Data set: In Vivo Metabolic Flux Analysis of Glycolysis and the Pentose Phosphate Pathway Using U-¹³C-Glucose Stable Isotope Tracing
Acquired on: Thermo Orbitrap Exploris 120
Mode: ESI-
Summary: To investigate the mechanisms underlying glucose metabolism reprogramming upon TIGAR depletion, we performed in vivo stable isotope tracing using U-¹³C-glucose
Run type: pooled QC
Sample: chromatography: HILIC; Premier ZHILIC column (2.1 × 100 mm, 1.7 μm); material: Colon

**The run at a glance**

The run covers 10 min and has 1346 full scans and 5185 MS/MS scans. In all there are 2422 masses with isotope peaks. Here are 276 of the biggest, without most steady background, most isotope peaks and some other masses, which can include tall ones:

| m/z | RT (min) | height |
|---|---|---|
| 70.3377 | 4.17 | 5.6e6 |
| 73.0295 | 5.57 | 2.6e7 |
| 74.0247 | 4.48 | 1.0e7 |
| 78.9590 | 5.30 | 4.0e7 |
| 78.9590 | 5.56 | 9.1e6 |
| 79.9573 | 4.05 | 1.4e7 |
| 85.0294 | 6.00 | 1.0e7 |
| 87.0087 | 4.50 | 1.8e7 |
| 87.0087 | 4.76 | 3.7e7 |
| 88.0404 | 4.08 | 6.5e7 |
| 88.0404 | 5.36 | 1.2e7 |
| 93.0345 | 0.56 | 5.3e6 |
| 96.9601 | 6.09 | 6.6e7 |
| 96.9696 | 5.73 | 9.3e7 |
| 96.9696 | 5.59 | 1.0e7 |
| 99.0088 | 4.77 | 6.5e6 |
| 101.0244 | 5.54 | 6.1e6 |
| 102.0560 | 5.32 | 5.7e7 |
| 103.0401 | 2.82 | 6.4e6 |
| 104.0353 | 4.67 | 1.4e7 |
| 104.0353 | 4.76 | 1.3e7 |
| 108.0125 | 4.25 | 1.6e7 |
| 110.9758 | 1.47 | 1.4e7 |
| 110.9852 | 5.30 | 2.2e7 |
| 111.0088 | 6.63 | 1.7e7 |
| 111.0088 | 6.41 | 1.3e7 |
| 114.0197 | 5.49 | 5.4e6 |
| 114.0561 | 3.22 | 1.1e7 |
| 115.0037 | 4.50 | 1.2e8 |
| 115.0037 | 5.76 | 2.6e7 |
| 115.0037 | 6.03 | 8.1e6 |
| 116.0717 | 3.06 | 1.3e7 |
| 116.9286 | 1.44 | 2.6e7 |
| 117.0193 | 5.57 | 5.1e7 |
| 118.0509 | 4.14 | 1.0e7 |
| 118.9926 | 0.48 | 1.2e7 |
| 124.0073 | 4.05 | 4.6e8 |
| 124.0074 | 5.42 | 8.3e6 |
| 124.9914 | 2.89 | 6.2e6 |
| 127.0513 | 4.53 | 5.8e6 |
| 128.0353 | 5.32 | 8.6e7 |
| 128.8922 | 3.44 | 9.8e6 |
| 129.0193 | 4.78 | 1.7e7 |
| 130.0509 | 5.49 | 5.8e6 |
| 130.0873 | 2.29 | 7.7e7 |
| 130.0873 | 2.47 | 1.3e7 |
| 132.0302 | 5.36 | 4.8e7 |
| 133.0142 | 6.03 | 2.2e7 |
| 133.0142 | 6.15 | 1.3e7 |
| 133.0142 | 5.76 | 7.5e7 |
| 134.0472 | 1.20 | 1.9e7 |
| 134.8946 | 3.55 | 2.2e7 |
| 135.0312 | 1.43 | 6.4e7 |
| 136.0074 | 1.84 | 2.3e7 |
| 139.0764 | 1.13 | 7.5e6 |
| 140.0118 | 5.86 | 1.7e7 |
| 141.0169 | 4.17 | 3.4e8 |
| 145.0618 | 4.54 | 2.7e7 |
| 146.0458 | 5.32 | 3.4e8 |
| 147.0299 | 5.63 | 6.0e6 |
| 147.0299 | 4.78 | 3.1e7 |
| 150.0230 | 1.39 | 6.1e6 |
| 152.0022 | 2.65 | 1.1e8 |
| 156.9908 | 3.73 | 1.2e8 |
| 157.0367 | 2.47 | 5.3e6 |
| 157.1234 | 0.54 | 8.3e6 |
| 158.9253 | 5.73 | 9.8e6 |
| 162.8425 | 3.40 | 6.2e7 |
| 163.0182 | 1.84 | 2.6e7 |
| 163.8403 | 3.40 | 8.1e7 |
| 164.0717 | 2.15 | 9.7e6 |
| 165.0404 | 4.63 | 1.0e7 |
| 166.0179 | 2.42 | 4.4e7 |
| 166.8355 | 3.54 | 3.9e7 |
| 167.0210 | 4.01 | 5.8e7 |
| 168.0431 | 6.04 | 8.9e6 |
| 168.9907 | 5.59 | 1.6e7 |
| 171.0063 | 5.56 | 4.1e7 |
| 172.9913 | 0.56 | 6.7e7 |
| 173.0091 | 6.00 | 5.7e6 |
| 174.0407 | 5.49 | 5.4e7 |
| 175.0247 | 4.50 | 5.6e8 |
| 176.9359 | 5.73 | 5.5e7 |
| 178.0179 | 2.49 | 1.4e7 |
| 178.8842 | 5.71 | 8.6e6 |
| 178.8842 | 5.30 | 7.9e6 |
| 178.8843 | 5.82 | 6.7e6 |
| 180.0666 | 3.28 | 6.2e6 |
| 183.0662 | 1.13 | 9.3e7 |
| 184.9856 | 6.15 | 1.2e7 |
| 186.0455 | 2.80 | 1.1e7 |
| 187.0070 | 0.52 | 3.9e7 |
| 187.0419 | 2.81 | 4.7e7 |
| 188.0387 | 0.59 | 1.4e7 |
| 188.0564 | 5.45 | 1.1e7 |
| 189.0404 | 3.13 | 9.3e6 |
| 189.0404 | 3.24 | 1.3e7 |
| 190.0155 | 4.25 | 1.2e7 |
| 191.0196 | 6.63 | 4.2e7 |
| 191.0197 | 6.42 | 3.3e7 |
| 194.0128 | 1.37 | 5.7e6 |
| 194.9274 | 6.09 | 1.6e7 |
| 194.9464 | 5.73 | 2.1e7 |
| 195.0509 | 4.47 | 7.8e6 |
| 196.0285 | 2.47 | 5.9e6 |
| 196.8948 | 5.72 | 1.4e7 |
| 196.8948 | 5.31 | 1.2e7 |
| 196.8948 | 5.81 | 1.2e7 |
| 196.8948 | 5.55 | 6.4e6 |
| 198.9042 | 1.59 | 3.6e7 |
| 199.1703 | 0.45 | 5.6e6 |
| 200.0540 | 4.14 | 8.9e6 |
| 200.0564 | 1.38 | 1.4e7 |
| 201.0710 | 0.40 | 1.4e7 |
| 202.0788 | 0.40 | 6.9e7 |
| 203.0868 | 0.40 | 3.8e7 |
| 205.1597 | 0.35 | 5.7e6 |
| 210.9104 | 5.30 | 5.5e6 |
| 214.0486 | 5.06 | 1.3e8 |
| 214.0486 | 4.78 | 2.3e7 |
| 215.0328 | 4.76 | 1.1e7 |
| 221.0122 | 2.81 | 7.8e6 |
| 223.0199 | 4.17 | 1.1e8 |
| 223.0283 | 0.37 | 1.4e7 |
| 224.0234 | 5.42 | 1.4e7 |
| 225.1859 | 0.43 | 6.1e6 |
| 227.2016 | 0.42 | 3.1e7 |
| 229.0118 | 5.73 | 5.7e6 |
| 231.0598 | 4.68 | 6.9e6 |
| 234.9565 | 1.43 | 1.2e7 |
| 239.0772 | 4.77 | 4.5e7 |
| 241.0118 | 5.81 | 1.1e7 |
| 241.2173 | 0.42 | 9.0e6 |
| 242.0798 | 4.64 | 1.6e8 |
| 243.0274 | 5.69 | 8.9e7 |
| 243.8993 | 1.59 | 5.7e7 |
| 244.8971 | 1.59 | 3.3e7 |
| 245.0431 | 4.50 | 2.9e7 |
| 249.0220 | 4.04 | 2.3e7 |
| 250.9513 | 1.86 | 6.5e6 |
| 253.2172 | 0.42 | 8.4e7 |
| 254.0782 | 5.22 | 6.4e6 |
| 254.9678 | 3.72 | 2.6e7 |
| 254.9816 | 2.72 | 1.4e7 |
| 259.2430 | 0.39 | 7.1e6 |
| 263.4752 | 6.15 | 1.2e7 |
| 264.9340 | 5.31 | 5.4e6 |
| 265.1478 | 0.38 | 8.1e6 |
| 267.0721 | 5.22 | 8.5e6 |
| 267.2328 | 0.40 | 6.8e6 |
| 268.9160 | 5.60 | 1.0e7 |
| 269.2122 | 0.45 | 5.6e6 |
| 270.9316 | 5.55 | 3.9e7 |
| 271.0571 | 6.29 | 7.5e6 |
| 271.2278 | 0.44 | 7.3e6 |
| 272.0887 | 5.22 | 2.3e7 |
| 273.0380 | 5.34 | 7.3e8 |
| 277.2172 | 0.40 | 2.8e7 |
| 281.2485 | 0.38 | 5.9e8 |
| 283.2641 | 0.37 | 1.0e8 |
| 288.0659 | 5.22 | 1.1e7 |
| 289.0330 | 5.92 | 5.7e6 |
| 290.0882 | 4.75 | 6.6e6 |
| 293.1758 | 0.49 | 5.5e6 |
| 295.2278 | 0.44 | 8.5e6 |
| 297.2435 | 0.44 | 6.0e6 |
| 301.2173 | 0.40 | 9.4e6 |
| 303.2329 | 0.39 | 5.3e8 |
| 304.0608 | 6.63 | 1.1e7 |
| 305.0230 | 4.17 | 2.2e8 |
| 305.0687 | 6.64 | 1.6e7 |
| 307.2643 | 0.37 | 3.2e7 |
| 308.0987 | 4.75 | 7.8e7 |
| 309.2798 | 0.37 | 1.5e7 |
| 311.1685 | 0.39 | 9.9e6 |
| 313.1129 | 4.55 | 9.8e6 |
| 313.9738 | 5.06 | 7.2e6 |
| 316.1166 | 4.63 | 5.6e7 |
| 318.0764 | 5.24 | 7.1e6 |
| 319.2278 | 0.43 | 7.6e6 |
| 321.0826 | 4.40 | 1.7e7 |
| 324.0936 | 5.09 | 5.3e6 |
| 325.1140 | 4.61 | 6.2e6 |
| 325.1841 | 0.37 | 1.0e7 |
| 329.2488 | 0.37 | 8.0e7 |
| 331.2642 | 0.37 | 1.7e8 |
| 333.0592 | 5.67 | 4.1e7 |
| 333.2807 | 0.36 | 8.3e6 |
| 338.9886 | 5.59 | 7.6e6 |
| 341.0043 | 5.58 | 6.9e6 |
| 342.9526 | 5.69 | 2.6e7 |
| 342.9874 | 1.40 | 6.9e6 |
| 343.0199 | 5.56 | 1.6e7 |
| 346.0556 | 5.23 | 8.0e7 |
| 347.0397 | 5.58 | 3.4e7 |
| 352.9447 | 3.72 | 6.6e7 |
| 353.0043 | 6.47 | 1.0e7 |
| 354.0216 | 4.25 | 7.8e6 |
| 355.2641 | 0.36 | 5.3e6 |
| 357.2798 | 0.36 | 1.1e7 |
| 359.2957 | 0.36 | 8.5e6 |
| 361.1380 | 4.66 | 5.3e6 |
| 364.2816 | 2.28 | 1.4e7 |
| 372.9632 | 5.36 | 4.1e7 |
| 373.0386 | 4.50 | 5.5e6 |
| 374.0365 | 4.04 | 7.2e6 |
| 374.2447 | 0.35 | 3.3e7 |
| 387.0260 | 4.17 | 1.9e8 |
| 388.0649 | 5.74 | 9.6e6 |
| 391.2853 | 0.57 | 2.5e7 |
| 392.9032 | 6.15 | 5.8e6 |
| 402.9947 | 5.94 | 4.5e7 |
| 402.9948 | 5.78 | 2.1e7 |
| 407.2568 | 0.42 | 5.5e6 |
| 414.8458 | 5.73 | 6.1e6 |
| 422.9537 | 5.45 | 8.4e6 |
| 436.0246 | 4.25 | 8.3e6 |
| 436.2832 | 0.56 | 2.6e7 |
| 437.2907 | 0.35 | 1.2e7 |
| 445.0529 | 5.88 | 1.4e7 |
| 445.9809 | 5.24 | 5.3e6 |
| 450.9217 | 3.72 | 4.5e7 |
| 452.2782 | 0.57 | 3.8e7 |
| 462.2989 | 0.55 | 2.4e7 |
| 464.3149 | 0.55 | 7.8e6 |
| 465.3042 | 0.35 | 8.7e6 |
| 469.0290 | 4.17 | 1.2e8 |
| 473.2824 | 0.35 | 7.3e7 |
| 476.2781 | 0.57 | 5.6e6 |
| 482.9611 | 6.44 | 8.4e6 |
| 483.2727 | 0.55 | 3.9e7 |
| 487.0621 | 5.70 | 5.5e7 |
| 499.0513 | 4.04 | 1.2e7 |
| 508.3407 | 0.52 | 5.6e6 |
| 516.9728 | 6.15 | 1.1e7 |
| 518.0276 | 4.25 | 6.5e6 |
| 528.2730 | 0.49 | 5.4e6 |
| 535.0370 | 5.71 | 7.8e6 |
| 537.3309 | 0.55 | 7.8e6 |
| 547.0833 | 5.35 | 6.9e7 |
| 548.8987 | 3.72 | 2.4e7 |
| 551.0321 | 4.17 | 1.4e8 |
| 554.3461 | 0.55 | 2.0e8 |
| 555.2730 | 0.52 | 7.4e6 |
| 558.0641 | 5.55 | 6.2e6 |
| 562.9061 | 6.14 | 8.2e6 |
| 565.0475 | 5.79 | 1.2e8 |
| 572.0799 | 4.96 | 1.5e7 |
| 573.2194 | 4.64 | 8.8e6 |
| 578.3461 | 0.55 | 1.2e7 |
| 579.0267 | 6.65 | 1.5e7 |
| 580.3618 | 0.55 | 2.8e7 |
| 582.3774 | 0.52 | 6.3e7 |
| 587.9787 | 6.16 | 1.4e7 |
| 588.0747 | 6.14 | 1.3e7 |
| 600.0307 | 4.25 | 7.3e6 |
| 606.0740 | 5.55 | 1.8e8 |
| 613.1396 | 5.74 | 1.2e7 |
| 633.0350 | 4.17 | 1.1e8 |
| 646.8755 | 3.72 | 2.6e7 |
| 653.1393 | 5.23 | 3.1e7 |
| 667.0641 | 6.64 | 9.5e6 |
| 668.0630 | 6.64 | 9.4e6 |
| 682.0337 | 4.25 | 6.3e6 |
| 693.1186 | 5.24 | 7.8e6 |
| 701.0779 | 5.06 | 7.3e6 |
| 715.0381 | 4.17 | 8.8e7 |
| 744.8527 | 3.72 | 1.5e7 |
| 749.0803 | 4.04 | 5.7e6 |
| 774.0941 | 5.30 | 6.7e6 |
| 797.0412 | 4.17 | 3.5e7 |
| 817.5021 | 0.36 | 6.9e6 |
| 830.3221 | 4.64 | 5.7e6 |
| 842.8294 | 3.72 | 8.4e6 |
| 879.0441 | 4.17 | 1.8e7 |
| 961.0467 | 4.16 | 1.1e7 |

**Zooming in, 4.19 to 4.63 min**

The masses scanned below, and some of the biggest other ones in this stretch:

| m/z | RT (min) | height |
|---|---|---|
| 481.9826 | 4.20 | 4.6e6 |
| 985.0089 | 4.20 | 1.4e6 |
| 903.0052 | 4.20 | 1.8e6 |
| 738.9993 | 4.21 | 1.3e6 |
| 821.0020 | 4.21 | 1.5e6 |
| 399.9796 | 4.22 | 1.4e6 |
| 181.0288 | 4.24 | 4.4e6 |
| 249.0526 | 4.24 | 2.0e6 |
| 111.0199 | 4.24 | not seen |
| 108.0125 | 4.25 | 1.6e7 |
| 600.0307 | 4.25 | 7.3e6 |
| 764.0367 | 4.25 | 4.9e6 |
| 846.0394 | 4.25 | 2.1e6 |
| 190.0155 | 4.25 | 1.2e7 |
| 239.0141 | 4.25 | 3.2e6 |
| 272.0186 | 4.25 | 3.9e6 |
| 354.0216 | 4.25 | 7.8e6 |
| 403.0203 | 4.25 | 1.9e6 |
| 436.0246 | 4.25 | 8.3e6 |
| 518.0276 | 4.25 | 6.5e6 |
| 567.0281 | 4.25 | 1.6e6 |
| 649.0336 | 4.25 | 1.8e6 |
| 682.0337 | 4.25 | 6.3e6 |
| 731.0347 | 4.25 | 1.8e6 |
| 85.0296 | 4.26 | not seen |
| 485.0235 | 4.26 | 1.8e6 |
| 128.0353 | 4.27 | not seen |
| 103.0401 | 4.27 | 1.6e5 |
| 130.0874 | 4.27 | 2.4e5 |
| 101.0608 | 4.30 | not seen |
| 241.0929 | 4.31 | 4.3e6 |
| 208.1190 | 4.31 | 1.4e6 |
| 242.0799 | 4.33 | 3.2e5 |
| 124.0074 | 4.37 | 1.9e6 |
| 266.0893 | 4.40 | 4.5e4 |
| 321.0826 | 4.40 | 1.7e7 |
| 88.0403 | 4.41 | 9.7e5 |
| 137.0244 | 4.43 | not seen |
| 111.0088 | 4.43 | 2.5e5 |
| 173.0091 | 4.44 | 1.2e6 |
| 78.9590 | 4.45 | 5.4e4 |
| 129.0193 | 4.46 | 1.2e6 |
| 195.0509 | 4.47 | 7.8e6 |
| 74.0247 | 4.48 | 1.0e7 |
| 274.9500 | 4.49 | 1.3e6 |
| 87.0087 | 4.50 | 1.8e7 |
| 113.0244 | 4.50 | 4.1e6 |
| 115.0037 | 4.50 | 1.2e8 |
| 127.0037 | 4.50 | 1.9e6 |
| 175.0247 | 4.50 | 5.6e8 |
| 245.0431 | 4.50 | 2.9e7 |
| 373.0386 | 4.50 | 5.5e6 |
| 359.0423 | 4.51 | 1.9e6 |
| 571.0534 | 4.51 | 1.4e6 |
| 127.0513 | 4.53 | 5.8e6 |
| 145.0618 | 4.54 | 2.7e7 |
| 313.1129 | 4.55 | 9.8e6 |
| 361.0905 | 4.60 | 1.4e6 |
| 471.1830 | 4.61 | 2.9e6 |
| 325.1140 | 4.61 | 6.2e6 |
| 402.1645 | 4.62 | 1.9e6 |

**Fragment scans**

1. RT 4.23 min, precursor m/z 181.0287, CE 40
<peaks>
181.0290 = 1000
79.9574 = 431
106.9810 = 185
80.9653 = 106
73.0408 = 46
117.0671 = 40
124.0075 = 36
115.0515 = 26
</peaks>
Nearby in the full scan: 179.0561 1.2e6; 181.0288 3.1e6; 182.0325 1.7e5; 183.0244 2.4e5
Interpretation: [M-H]- of C4H10N2O4S, probably 2-[(2-aminoacetyl)amino]ethanesulfonic acid, NCC(=O)NCCS(=O)(=O)O. (p = 0.75). Class: Carboxylic acids and derivatives.
Fragment ions: 73.0408 C2H5N2O- | 80.9653 HO3S- | 106.9810 C2H3O3S- | 115.0515 C4H7N2O2- | 117.0671 C4H9N2O2- | 124.0075 C2H6NO3S- taurine | 181.0290 precursor
Candidates for C4H10N2O4S [M-H]-, with the chance of each: 2-[(2-aminoacetyl)amino]ethanesulfonic acid, NCC(=O)NCCS(=O)(=O)O: 75% | something else: 25%

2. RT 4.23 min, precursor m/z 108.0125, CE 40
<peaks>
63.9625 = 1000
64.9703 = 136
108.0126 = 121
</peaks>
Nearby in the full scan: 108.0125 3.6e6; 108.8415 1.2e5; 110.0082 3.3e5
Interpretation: [M-H]- of C2H7NO2S; best candidate, uncertain: Hypotaurine, NCCS(=O)O. (p = 0.69).
Fragment ions: 64.9703 HO2S- | 108.0126 precursor
Candidates for C2H7NO2S [M-H]-, with the chance of each: Hypotaurine, NCCS(=O)O: 69% | [methyl(sulfino)amino]methane, CN(C)S(=O)O: 11% | CCN[SH](=O)=O: 11% | something else: 9%

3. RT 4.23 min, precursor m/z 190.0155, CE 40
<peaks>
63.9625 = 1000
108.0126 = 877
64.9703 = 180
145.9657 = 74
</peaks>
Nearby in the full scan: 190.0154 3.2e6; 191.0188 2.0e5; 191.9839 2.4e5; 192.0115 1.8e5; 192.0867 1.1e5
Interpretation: Comes out with scan 2, and the two masses fit one molecule, C2H7NO2S, as [M-H]- there and [M-H+CH3COONa]- here. Without that clue: Tentative composition C4H7F3NO2S-. (p = 0.57).
Fragment ions: 64.9703 HO2S- | 108.0126 C2H6NO2S-
Candidates for C4H8F3NO2S [M-H]-, with the chance of each: 2,2,2-trifluoro-N,N-dimethylethanesulfonamide, CN(C)S(=O)(=O)CC(F)(F)F: 11% | CN(C)S(=O)(=O)C(F)C(F)F (in silico): 7% | something else: 82%

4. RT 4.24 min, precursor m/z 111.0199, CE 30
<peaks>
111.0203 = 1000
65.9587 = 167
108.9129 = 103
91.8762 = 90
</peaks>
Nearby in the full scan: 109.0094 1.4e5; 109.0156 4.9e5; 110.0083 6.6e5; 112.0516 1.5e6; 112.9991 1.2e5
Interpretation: Tentative composition C4H3N2O2-.

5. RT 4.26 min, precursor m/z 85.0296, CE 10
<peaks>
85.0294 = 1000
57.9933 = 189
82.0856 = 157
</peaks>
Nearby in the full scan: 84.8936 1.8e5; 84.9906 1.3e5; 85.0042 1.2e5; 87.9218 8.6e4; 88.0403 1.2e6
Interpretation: The ion is C4H5O2-. This scan alone may not settle the call.

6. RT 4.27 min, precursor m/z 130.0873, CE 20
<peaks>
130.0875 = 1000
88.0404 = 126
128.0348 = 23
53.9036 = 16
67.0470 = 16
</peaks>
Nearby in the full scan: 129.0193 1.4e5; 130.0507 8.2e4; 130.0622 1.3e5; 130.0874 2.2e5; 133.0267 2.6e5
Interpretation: C6H12NO2-; most likely C6H13NO2 as [M-H]-. No structure assigned. (p = 0.89).
Fragment ions: 88.0404 C3H6NO2- | 130.0875 precursor

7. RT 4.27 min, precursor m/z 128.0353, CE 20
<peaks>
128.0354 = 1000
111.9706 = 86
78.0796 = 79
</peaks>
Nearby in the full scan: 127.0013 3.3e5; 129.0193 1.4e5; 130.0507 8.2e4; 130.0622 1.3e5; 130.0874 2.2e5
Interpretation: Tentative composition C5H6NO3-. This scan alone may not settle the call.

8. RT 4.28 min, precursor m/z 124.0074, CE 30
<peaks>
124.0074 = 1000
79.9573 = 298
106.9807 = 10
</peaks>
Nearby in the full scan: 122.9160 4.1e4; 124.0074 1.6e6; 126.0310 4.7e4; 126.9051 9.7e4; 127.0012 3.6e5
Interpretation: [M-H]- of C2H7NO3S, probably Taurine, NCCS(=O)(=O)O. (p = 0.77). Class: Organic sulfonic acids and derivatives.
Candidates for C2H7NO3S [M-H]-, with the chance of each: Taurine, NCCS(=O)(=O)O: 77% | something else: 23%

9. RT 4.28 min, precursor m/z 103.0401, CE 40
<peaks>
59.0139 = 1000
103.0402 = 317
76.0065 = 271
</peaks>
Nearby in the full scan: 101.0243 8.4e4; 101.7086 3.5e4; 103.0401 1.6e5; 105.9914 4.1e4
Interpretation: The ion is C4H7O3-. This scan alone may not settle the call. (p = 0.98).
Fragment ions: 59.0139 C2H3O2- | 103.0402 precursor

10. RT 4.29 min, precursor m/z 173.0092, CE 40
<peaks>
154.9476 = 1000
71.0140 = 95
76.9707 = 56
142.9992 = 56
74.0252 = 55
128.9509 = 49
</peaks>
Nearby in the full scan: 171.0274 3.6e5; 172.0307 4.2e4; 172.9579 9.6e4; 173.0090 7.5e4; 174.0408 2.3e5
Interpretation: The ion is C6H5O6-. This scan alone may not settle the call. Some main peaks are unassigned, so the spectrum may be mixed. The spectrum may be mixed.

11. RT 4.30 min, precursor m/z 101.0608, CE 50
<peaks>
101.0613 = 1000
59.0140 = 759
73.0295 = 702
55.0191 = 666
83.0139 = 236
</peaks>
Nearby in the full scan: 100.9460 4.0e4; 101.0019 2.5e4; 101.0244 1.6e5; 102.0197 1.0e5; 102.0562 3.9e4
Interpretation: [M-H]- of C5H10O2; best candidate, uncertain: Ethyl propionate, CCOC(=O)CC. (p = 0.64).
Fragment ions: 55.0191 C3H3O- | 59.0140 C2H3O2- | 73.0295 C3H5O2- | 101.0613 precursor
Candidates for C5H10O2 [M-H]-, with the chance of each: Ethyl propionate, CCOC(=O)CC: 64% | 2-methylbutanoate, CCC(C)C(=O)O: 4% | something else: 32%

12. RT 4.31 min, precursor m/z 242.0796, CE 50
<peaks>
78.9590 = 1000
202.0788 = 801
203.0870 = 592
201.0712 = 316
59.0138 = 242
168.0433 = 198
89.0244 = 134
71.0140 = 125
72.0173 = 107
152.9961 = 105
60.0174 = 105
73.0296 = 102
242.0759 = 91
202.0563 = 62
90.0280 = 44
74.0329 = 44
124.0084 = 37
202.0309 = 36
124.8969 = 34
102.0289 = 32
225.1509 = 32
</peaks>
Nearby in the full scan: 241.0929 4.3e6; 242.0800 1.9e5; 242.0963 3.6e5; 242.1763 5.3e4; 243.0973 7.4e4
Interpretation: The ion is C7H17NO6P-. This scan alone may not settle the call. The spectrum may be mixed.

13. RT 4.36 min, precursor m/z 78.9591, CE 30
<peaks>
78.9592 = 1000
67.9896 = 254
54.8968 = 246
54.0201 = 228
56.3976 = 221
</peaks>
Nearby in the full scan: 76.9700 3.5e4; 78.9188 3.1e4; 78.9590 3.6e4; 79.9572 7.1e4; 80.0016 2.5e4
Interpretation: Tentative composition O3P-. May be an in-source fragment.

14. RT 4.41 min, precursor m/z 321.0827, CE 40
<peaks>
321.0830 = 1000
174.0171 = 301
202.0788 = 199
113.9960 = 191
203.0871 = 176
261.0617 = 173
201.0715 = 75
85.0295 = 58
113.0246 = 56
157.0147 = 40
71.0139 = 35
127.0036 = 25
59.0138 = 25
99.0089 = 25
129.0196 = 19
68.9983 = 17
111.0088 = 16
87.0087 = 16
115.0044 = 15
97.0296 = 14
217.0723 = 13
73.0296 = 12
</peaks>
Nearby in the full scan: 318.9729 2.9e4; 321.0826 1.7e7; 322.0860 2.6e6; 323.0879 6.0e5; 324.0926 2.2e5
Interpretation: Tentative composition C12H17O10-. The call may need more than this one scan. (p = 0.82).
Fragment ions: 59.0138 C2H3O2- | 68.9983 C3HO2- | 71.0139 C3H3O2- | 85.0295 C4H5O2- | 87.0087 C3H3O3- | 97.0296 C5H5O2- | 99.0089 C4H3O3- | 111.0088 C5H3O3- | 113.0246 C5H5O3- | 113.9960 C4H2O4-• | 115.0044 C4H3O4- | 127.0036 C5H3O4- | 129.0196 C5H5O4- | 157.0147 C6H5O5- | 174.0171 C6H6O6-• | 217.0723 C9H13O6- | 261.0617 C10H13O8- | 321.0830 precursor

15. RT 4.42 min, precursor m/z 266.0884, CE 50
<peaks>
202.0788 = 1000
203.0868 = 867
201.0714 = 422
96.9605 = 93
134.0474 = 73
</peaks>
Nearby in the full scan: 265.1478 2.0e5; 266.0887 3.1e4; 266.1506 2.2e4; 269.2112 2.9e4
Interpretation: Tentative composition C10H12N5O4-. Some main peaks are unassigned, so the spectrum may be mixed.

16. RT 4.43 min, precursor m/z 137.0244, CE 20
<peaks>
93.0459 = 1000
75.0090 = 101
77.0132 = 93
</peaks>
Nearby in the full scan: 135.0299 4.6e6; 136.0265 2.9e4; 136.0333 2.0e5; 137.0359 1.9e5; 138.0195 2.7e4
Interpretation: C7H5O3-; most likely C7H6O3 as [M-H]-. No structure assigned.

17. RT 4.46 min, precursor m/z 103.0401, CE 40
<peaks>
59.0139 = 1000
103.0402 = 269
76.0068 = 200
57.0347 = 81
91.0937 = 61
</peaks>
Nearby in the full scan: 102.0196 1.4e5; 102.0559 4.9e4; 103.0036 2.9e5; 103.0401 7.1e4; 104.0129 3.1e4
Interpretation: The ion is C4H7O3-. (p = 1.00).
Fragment ions: 57.0347 C3H5O- | 59.0139 C2H3O2- | 103.0402 precursor

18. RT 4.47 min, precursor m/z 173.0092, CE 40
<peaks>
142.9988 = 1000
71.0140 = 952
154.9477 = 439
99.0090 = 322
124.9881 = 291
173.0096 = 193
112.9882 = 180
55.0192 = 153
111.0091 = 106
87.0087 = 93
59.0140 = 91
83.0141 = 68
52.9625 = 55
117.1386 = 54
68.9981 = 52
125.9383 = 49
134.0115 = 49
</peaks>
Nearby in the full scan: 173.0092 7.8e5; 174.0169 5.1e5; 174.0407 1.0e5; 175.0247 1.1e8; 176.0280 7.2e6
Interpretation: C6H6O6, seen as [M-H]-. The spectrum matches Dehydroascorbic acid, O=C1OC(C(O)CO)C(=O)C1=O (MSI level 2). Compound class: Organoheterocyclic compounds > Lactones.
Fragment ions: 55.0192 C3H3O- | 59.0140 C2H3O2- acetate or sugar cross-ring ion | 68.9981 C3HO2- | 71.0140 C3H3O2- | 83.0141 C4H3O2- | 87.0087 C3H3O3- | 99.0090 C4H3O3- | 111.0091 C5H3O3- | 112.9882 C4HO4- from *C1OC(=O)C(=O)C1=O | 142.9988 C5H3O5- | 173.0096 precursor

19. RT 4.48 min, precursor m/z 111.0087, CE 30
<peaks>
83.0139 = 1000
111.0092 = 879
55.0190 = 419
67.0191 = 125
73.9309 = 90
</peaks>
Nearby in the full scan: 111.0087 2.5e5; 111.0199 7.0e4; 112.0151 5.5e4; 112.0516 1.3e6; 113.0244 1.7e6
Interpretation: C5H3O3-; most likely C5H4O3 as [M-H]-. No structure assigned. (p = 0.97).
Fragment ions: 55.0190 C3H3O- | 67.0191 C4H3O- | 83.0139 C4H3O2- | 111.0092 precursor
Candidates for C5H4O3 [M-H]-, with the chance of each: 3-hydroxycyclopent-3-ene-1,2-dione, O=C1CC=C(O)C1=O: 18% | 4-hydroxyfuran-2-carbaldehyde, O=Cc1cc(O)co1: 15% | 2-hydroxyfuran-3-carbaldehyde, O=Cc1ccoc1O: 9% | 3-hydroxy-2H-pyran-2-one, O=c1occcc1O: 6% | 3-hydroxyfuran-2-carbaldehyde, O=Cc1occc1O: 5% | something else: 47%

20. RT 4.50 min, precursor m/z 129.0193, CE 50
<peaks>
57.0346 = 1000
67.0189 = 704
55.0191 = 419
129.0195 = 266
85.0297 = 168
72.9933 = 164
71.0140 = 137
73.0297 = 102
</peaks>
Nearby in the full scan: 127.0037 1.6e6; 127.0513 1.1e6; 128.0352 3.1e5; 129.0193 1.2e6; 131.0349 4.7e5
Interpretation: The ion is C5H5O4-. (p = 1.00).
Fragment ions: 55.0191 C3H3O- | 57.0346 C3H5O- | 67.0189 C4H3O- | 71.0140 C3H3O2- | 72.9933 C2HO3- | 73.0297 C3H5O2- | 85.0297 C4H5O2- | 129.0195 precursor

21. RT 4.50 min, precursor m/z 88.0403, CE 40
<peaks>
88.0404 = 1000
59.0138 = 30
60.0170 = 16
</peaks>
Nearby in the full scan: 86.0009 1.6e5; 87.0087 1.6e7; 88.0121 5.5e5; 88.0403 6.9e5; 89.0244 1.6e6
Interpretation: C3H6NO2-; most likely C3H7NO2 as [M-H]-. No structure assigned. This scan alone may not settle the call. (p = 0.77).
Fragment ions: 59.0138 C2H3O2- | 88.0404 precursor
Candidates for C3H7NO2 [M-H]-, with the chance of each: beta-Alanine, NCCC(=O)O: 9% | N-hydroxypropanamide, CCC(=O)NO: 3% | something else: 88%

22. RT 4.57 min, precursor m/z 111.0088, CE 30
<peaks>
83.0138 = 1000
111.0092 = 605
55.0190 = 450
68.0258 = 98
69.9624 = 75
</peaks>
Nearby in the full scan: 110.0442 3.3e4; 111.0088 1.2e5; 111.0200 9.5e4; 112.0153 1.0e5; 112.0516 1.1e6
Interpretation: C5H3O3-; most likely C5H4O3 as [M-H]-. No structure assigned. (p = 0.98).
Fragment ions: 55.0190 C3H3O- | 83.0138 C4H3O2- | 111.0092 precursor
Candidates for C5H4O3 [M-H]-, with the chance of each: 3-hydroxy-2H-pyran-2-one, O=c1occcc1O: 7% | 2-hydroxyfuran-3-carbaldehyde, O=Cc1ccoc1O: 6% | 5-hydroxyfuran-2-carbaldehyde, O=Cc1ccc(O)o1: 6% | 3-hydroxyfuran-2-carbaldehyde, O=Cc1occc1O: 4% | 5-hydroxycyclopent-3-ene-1,2-dione, O=C1C=CC(O)C1=O (in silico): 4% | something else: 73%

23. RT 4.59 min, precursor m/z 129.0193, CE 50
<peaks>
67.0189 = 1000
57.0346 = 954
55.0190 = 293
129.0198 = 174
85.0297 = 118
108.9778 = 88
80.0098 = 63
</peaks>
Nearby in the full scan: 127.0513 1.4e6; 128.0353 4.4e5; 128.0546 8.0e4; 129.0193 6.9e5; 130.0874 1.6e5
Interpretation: The ion is C5H5O4-. (p = 1.00).
Fragment ions: 55.0190 C3H3O- | 57.0346 C3H5O- | 67.0189 C4H3O- | 85.0297 C4H5O2- | 129.0198 precursor

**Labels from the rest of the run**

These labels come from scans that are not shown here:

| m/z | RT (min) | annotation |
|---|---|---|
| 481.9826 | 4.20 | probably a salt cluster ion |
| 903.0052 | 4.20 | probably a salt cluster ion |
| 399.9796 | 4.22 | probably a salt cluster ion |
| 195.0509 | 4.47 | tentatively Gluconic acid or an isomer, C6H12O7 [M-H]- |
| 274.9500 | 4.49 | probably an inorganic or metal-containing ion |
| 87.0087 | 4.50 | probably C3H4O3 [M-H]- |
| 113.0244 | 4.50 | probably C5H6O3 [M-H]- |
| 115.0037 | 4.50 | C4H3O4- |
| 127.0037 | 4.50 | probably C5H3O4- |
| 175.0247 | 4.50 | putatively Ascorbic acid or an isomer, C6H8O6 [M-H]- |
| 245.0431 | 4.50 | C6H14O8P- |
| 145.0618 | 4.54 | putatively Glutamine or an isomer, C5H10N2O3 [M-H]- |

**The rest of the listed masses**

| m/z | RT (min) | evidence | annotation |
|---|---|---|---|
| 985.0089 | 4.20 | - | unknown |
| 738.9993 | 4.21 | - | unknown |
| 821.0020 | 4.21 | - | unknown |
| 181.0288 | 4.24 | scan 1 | likely 2-[(2-aminoacetyl)amino]ethanesulfonic acid, C4H10N2O4S [M-H]- |
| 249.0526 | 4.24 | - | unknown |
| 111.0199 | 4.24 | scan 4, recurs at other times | tentatively C4H3N2O2- (not in the survey scan, so doubtful) (perhaps background, or a peak's tail) |
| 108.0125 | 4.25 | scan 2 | tentatively Hypotaurine, C2H7NO2S [M-H]- |
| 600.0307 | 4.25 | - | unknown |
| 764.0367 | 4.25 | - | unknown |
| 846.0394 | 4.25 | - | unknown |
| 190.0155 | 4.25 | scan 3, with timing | tentatively C4H7F3NO2S-, though it may just be [M-H+CH3COONa]- of the molecule that gives 108.0125 (tentatively Hypotaurine) |
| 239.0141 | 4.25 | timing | probably [2M+Na-2H]- of the molecule that gives 108.0125 (tentatively Hypotaurine) |
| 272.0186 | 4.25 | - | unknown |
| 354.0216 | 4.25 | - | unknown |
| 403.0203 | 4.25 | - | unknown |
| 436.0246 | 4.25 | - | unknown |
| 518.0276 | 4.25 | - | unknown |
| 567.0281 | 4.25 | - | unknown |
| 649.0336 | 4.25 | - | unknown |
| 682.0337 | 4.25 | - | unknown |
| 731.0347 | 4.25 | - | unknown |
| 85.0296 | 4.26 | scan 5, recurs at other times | probably C4H5O2- (not in the survey scan, so doubtful) (perhaps background, or a peak's tail) |
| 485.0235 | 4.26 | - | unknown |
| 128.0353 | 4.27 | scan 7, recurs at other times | tentatively C5H6NO3- (not in the survey scan, so doubtful) (perhaps background, or a peak's tail) |
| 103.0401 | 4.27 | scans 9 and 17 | probably C4H7O3- |
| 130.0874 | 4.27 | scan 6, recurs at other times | probably C6H13NO2 [M-H]- (perhaps background, or a peak's tail) |
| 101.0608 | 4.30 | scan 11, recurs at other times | tentatively Ethyl propionate, C5H10O2 [M-H]- (not in the survey scan, so doubtful) (perhaps background, or a peak's tail) |
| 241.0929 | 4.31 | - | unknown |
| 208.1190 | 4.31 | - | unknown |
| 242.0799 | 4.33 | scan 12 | probably C7H17NO6P- (the spectrum may be mixed) |
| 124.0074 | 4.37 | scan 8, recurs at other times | likely Taurine, C2H7NO3S [M-H]- (perhaps background, or a peak's tail) |
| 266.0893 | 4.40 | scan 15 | tentatively C10H12N5O4- (the spectrum may be mixed) |
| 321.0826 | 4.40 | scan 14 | tentatively C12H17O10- |
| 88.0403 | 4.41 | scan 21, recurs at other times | probably C3H7NO2 [M-H]- (perhaps background, or a peak's tail) |
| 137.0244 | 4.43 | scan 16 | probably C7H6O3 [M-H]- (not in the survey scan, so doubtful) |
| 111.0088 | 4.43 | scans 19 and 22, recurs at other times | probably C5H4O3 [M-H]- (perhaps background, or a peak's tail) |
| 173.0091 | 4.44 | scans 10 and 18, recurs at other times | putatively Dehydroascorbic acid, C6H6O6 [M-H]- (perhaps background, or a peak's tail) |
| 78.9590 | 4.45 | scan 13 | tentatively O3P- |
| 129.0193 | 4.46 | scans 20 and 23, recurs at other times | C5H5O4- (perhaps background, or a peak's tail) |
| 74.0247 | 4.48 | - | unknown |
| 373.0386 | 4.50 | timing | probably [2M+Na-2H]- of the molecule that gives 175.0247 (putatively Ascorbic acid or an isomer) |
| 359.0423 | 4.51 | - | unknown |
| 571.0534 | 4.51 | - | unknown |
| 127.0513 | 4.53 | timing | probably [M-H-H2O]- of the molecule that gives 145.0618 (putatively Glutamine or an isomer) |
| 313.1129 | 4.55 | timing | probably [2M+Na-2H]- of the molecule that gives 145.0618 (putatively Glutamine or an isomer) |
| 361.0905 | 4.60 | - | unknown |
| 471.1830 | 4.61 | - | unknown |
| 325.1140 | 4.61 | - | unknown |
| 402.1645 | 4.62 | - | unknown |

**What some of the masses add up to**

- At 4.25 min, 2 masses probably come from one molecule, tentatively Hypotaurine (C2H7NO2S): 108.0125 [M-H]- and 239.0141 [2M+Na-2H]-.
- At 4.50 min, 2 masses probably come from one molecule, putatively Ascorbic acid or an isomer (C6H8O6): 175.0247 [M-H]- and 373.0386 [2M+Na-2H]-.
- At 4.54 min, 3 masses probably come from one molecule, putatively Glutamine or an isomer (C5H10N2O3): 145.0618 [M-H]-, 127.0513 [M-H-H2O]- and 313.1129 [2M+Na-2H]-.